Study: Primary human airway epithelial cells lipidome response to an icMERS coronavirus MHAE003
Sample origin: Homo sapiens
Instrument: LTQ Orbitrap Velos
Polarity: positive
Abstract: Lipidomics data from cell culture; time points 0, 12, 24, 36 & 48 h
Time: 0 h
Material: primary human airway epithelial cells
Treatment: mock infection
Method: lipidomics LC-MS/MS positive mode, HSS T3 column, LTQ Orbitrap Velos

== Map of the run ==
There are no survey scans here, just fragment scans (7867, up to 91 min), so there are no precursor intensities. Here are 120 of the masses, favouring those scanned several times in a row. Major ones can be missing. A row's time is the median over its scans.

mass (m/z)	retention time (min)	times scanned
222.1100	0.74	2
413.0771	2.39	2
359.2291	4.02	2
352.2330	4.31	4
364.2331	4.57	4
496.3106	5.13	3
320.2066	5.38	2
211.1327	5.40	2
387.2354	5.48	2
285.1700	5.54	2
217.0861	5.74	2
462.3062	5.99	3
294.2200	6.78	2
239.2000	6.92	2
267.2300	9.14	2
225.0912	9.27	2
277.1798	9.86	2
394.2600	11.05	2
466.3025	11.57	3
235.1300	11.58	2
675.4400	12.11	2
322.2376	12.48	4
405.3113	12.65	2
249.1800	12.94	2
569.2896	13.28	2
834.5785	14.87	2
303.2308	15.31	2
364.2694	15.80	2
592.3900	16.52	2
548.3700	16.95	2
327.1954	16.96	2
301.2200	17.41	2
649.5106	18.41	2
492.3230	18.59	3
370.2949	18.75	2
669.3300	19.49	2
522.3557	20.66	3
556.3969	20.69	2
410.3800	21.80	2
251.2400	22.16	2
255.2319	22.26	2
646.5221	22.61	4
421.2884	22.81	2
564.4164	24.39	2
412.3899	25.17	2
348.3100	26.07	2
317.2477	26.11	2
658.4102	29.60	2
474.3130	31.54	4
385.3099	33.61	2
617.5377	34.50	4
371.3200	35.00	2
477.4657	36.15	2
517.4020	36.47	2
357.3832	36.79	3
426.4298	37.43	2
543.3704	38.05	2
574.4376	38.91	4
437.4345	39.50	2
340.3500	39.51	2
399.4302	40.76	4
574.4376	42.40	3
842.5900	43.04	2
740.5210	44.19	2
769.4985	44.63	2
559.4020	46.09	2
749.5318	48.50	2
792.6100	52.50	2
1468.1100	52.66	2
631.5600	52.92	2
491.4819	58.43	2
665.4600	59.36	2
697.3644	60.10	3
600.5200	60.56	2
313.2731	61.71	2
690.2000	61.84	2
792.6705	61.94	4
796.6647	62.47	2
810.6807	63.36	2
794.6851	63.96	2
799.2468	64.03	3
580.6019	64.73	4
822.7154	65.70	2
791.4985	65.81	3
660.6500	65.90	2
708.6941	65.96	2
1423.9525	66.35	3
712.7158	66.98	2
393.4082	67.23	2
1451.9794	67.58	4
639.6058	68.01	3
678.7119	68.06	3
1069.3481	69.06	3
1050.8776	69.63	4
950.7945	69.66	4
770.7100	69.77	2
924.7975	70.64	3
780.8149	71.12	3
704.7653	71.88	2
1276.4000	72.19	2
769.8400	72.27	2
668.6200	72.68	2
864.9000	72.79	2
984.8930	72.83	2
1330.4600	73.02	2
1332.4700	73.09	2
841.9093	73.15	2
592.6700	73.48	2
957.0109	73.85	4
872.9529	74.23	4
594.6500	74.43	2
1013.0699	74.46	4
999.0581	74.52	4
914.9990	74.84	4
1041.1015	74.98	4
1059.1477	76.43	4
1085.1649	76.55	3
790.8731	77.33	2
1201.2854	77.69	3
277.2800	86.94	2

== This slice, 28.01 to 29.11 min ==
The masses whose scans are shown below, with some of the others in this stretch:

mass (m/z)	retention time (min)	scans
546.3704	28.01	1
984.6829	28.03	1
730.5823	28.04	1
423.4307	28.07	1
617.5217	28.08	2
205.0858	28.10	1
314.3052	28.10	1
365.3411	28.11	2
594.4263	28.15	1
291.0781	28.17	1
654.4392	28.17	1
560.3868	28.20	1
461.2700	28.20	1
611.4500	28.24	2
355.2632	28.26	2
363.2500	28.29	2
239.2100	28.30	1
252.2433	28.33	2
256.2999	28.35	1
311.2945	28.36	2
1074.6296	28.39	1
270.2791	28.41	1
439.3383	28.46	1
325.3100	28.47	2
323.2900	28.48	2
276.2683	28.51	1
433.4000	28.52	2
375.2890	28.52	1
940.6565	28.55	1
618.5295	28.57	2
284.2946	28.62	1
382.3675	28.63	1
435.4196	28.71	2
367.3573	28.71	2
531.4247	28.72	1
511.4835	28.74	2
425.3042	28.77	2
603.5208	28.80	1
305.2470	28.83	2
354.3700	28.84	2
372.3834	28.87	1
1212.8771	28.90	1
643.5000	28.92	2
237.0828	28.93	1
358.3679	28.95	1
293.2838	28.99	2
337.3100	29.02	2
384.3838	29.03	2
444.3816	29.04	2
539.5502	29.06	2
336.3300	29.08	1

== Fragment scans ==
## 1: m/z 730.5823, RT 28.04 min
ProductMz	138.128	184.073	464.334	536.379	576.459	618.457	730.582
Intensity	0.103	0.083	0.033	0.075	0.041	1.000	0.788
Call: Low-mass fragments fit 138.128 C9H16N+. Ranked ion formulas (unconfirmed): C41H80NO9+ 0.56. If right, neutral C41H79NO9, [M+H]+. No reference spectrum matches.

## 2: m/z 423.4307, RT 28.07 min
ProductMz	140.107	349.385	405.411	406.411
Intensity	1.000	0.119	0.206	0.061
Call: Best ion formula, uncertain: C27H55N2O+.

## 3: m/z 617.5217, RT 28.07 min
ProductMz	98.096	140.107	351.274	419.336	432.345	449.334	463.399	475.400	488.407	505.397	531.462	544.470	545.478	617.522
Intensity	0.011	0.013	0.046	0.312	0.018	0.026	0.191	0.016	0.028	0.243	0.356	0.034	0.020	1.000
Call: Reads as inorganic or metal-containing ion. This scan alone may not settle the call.

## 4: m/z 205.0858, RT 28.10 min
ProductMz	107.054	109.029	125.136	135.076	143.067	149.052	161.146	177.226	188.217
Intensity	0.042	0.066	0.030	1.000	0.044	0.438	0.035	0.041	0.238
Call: Ion formula C12H13O3+; adduct and structure open. This scan alone may not settle the call. Some main peaks are unassigned, so the spectrum may be mixed.

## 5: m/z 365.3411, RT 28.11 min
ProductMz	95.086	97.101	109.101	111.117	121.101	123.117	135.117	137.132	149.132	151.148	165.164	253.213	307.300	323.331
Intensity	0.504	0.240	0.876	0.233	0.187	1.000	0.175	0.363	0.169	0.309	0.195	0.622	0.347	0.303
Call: Losses from the precursor: C2H2O to 323.331. Ion C24H45O2+, likely [M+H]+ of C24H44O2; structure open.

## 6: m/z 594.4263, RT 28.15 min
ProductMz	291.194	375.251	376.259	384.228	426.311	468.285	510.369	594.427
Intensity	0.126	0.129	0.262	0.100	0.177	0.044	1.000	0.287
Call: Ranked ion formulas (unconfirmed): C34H61NO5P+ 0.43. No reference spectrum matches.

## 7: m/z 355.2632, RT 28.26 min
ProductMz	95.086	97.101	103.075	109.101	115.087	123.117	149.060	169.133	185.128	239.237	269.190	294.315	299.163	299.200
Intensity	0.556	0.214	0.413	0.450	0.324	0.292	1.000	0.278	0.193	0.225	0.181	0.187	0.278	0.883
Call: Losses from the precursor: C4H8 to 299.200. Low-mass fragments fit 123.117 C9H15+, 115.087 C5H11N2O+, 109.101 C8H13+, 97.101 C7H13+, 95.086 C7H11+. No confident formula. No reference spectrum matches.

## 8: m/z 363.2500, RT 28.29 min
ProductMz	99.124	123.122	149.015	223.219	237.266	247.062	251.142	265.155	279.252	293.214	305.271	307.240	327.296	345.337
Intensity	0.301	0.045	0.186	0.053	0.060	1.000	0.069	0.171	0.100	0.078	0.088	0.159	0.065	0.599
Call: Ion formula C22H35O4+; adduct and structure open. This scan alone may not settle the call. Some main peaks are unassigned, so the spectrum may be mixed.

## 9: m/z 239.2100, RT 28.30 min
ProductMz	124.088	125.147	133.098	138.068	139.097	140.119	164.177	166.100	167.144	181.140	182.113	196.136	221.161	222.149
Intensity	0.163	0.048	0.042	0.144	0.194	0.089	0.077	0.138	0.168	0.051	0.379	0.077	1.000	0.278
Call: Best ion formula, uncertain: C14H27N2O+. This scan alone may not settle the call. Some main peaks are unassigned, so the spectrum may be mixed.

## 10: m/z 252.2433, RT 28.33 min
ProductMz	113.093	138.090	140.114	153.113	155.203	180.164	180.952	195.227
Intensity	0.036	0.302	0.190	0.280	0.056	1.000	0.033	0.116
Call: Ion formula C15H30N3+; adduct and structure open. This scan alone may not settle the call.

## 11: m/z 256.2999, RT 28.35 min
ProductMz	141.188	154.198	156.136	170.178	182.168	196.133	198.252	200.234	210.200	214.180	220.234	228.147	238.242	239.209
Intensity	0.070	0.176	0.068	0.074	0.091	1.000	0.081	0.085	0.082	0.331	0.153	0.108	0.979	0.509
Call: Best ion formula, uncertain: C17H38N+. This scan alone may not settle the call. Some main peaks are unassigned, so the spectrum may be mixed.

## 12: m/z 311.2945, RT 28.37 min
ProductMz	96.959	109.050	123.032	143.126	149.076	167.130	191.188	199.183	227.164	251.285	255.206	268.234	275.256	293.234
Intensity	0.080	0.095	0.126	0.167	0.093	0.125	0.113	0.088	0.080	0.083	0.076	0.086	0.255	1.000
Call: Ion formula C20H39O2+; adduct and structure open. This scan alone may not settle the call. Some main peaks are unassigned, so the spectrum may be mixed.

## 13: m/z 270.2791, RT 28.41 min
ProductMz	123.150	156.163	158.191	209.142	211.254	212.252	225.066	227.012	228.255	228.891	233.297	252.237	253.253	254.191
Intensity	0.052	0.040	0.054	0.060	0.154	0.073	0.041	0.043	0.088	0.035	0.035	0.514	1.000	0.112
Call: Losses from the precursor: NH3 to 253.253. Best ion formula, uncertain: C17H36NO+.

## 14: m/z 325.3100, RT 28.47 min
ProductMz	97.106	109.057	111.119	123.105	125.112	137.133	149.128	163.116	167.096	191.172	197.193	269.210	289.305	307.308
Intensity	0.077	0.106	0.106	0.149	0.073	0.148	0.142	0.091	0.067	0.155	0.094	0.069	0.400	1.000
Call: Ion formula C21H41O2+; adduct and structure open. This scan alone may not settle the call. Some main peaks are unassigned, so the spectrum may be mixed.

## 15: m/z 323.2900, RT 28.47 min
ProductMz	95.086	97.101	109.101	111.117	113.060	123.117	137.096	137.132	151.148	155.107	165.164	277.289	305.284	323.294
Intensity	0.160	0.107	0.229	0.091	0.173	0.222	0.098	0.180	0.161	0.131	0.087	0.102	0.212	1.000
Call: Low-mass fragments fit 123.117 C9H15+, 111.117 C8H15+, 109.101 C8H13+, 97.101 C7H13+, 95.086 C7H11+. No confident formula. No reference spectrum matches.

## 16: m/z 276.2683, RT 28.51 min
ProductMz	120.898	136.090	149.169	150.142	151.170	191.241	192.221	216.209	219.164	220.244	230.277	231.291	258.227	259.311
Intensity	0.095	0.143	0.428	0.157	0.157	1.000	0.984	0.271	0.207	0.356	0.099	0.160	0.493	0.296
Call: Best ion formula, uncertain: C19H34N+. This scan alone may not settle the call. Some main peaks are unassigned, so the spectrum may be mixed.

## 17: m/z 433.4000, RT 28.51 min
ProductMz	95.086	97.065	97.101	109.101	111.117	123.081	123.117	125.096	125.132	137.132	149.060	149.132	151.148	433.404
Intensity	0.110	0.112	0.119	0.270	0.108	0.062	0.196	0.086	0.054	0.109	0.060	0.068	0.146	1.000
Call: Low-mass fragments fit 151.148 C11H19+, 123.117 C9H15+, 109.101 C8H13+, 97.101 C7H13+, 95.086 C7H11+. No confident formula. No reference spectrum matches.

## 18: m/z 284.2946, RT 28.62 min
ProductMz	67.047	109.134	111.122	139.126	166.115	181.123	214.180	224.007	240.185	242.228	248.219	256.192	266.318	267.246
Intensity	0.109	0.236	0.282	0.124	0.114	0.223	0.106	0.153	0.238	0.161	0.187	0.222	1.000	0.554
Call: Best ion formula, uncertain: C18H38NO+.

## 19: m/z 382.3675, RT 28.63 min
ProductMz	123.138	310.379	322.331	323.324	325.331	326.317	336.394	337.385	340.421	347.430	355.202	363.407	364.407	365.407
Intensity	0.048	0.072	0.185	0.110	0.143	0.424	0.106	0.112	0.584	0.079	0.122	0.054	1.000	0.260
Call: Best ion formula, uncertain: C24H48NO2+. Some main peaks are unassigned, so the spectrum may be mixed.

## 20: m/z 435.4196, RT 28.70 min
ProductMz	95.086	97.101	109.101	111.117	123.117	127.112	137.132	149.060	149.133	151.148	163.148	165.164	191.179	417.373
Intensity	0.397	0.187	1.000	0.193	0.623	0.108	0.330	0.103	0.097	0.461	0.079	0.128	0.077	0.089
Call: Low-mass fragments fit 151.148 C11H19+, 137.132 C10H17+, 123.117 C9H15+, 109.101 C8H13+, 95.086 C7H11+. Ranked ion formulas (unconfirmed): C29H55O2+ 0.70. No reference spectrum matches.

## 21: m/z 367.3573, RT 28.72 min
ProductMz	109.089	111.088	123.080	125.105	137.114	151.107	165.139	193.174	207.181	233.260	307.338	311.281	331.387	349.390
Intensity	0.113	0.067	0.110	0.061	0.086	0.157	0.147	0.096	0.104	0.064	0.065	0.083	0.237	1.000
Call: Ion formula C24H47O2+; adduct and structure open. This scan alone may not settle the call. Some main peaks are unassigned, so the spectrum may be mixed.

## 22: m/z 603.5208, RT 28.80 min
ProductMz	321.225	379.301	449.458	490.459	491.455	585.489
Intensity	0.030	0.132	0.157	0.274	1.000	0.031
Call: Reads as inorganic or metal-containing ion. This scan alone may not settle the call.

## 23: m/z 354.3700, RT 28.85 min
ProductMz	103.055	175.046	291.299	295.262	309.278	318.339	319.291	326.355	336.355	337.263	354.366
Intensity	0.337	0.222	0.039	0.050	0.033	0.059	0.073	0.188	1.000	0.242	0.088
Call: Best ion formula, uncertain: C23H48NO+. This scan alone may not settle the call.

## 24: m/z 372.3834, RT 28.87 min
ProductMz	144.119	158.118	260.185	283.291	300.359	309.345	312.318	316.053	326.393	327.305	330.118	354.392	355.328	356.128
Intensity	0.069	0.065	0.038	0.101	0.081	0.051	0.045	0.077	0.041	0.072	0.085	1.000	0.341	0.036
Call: Best ion formula, uncertain: C23H50NO2+. This scan alone may not settle the call.

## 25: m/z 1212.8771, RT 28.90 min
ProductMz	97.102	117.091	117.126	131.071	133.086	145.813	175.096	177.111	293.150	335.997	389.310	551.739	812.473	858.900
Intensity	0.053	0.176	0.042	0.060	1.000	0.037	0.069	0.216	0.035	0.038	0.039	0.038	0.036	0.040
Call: Ion C60H126NO22+, likely [M+NH4]+ of C60H122O22; structure open.
Possible structures for C60H122O22 [M+NH4]+ (probability): CCCCCCCCCCCCCCCCCCOCCOCCOCCOCCOCCOCCOCCOCCOCCOCCOCCOCCOCCOCCOCCOCCOCCOCCOCCOCCOCCO (0.49); something else (0.51)

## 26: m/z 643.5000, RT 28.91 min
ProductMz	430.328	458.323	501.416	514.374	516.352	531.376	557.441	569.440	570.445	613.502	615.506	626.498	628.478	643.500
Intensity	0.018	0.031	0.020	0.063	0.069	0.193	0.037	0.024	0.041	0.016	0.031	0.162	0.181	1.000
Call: Reads as inorganic or metal-containing ion. This scan alone may not settle the call.

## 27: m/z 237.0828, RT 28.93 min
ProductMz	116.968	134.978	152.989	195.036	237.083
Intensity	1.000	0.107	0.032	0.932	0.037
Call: Reads as inorganic or metal-containing ion.

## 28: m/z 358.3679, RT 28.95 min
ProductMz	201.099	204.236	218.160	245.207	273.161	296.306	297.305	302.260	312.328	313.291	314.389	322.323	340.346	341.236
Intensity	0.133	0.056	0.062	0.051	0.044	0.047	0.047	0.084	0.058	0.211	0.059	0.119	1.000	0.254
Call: Best ion formula, uncertain: C22H48NO2+.

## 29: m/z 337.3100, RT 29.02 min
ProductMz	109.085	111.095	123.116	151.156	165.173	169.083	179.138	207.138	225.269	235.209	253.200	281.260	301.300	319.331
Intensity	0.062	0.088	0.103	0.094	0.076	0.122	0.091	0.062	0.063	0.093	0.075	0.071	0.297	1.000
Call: Ion formula C22H41O2+; adduct and structure open. This scan alone may not settle the call. Some main peaks are unassigned, so the spectrum may be mixed.

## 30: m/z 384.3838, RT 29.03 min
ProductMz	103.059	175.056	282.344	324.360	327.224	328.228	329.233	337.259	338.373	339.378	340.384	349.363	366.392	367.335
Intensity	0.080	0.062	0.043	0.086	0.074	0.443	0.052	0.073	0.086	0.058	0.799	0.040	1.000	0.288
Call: Best ion formula, uncertain: C24H50NO2+. Some main peaks are unassigned, so the spectrum may be mixed.

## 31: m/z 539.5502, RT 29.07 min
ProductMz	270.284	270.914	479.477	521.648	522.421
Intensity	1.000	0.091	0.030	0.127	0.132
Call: Best ion formula, uncertain: C34H71N2O2+. This scan alone may not settle the call. Some main peaks are unassigned, so the spectrum may be mixed.

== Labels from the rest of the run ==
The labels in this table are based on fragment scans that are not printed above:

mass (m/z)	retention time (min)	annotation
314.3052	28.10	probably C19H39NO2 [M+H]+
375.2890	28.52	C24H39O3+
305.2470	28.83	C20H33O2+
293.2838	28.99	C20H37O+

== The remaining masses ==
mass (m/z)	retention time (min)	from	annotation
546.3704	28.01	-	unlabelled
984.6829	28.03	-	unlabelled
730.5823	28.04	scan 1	unlabelled
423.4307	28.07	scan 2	tentatively C27H55N2O+
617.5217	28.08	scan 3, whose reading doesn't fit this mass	unlabelled
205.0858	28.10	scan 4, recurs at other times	probably C12H13O3+ (the spectrum may be mixed) (perhaps background, or a peak's tail)
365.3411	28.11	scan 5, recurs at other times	probably C24H44O2 [M+H]+ (perhaps background, or a peak's tail)
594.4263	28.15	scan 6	unlabelled
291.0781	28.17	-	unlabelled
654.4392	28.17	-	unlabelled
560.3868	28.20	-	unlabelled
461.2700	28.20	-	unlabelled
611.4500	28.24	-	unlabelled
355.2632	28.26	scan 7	unlabelled
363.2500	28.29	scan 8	probably C22H35O4+ (the spectrum may be mixed)
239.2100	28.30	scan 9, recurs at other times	tentatively C14H27N2O+ (the spectrum may be mixed) (perhaps background, or a peak's tail)
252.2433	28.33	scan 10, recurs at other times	probably C15H30N3+ (perhaps background, or a peak's tail)
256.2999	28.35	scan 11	tentatively C17H38N+ (the spectrum may be mixed)
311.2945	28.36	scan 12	probably C20H39O2+ (the spectrum may be mixed)
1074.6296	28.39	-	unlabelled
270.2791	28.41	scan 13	tentatively C17H36NO+
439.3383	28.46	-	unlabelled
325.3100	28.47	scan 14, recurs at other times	probably C21H41O2+ (the spectrum may be mixed) (perhaps background, or a peak's tail)
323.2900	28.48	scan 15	unlabelled
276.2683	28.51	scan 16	tentatively C19H34N+ (the spectrum may be mixed)
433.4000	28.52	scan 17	unlabelled
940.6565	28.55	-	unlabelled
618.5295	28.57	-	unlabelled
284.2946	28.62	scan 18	tentatively C18H38NO+
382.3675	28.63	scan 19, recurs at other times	tentatively C24H48NO2+ (the spectrum may be mixed) (perhaps background, or a peak's tail)
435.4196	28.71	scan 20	unlabelled
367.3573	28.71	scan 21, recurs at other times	probably C24H47O2+ (the spectrum may be mixed) (perhaps background, or a peak's tail)
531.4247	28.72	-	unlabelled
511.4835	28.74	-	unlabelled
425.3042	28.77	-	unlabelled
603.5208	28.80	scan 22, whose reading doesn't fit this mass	unlabelled
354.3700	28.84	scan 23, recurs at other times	tentatively C23H48NO+ (perhaps background, or a peak's tail)
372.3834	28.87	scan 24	tentatively C23H50NO2+
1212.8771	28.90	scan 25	probably C60H122O22 [M+NH4]+
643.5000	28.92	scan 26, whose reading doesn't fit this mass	unlabelled
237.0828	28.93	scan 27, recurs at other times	probably an inorganic or metal-containing ion (perhaps background, or a peak's tail)
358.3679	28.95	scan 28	tentatively C22H48NO2+
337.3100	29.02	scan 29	probably C22H41O2+ (the spectrum may be mixed)
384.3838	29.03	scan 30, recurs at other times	tentatively C24H50NO2+ (the spectrum may be mixed) (perhaps background, or a peak's tail)
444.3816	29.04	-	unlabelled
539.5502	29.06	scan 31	tentatively C34H71N2O2+ (the spectrum may be mixed)
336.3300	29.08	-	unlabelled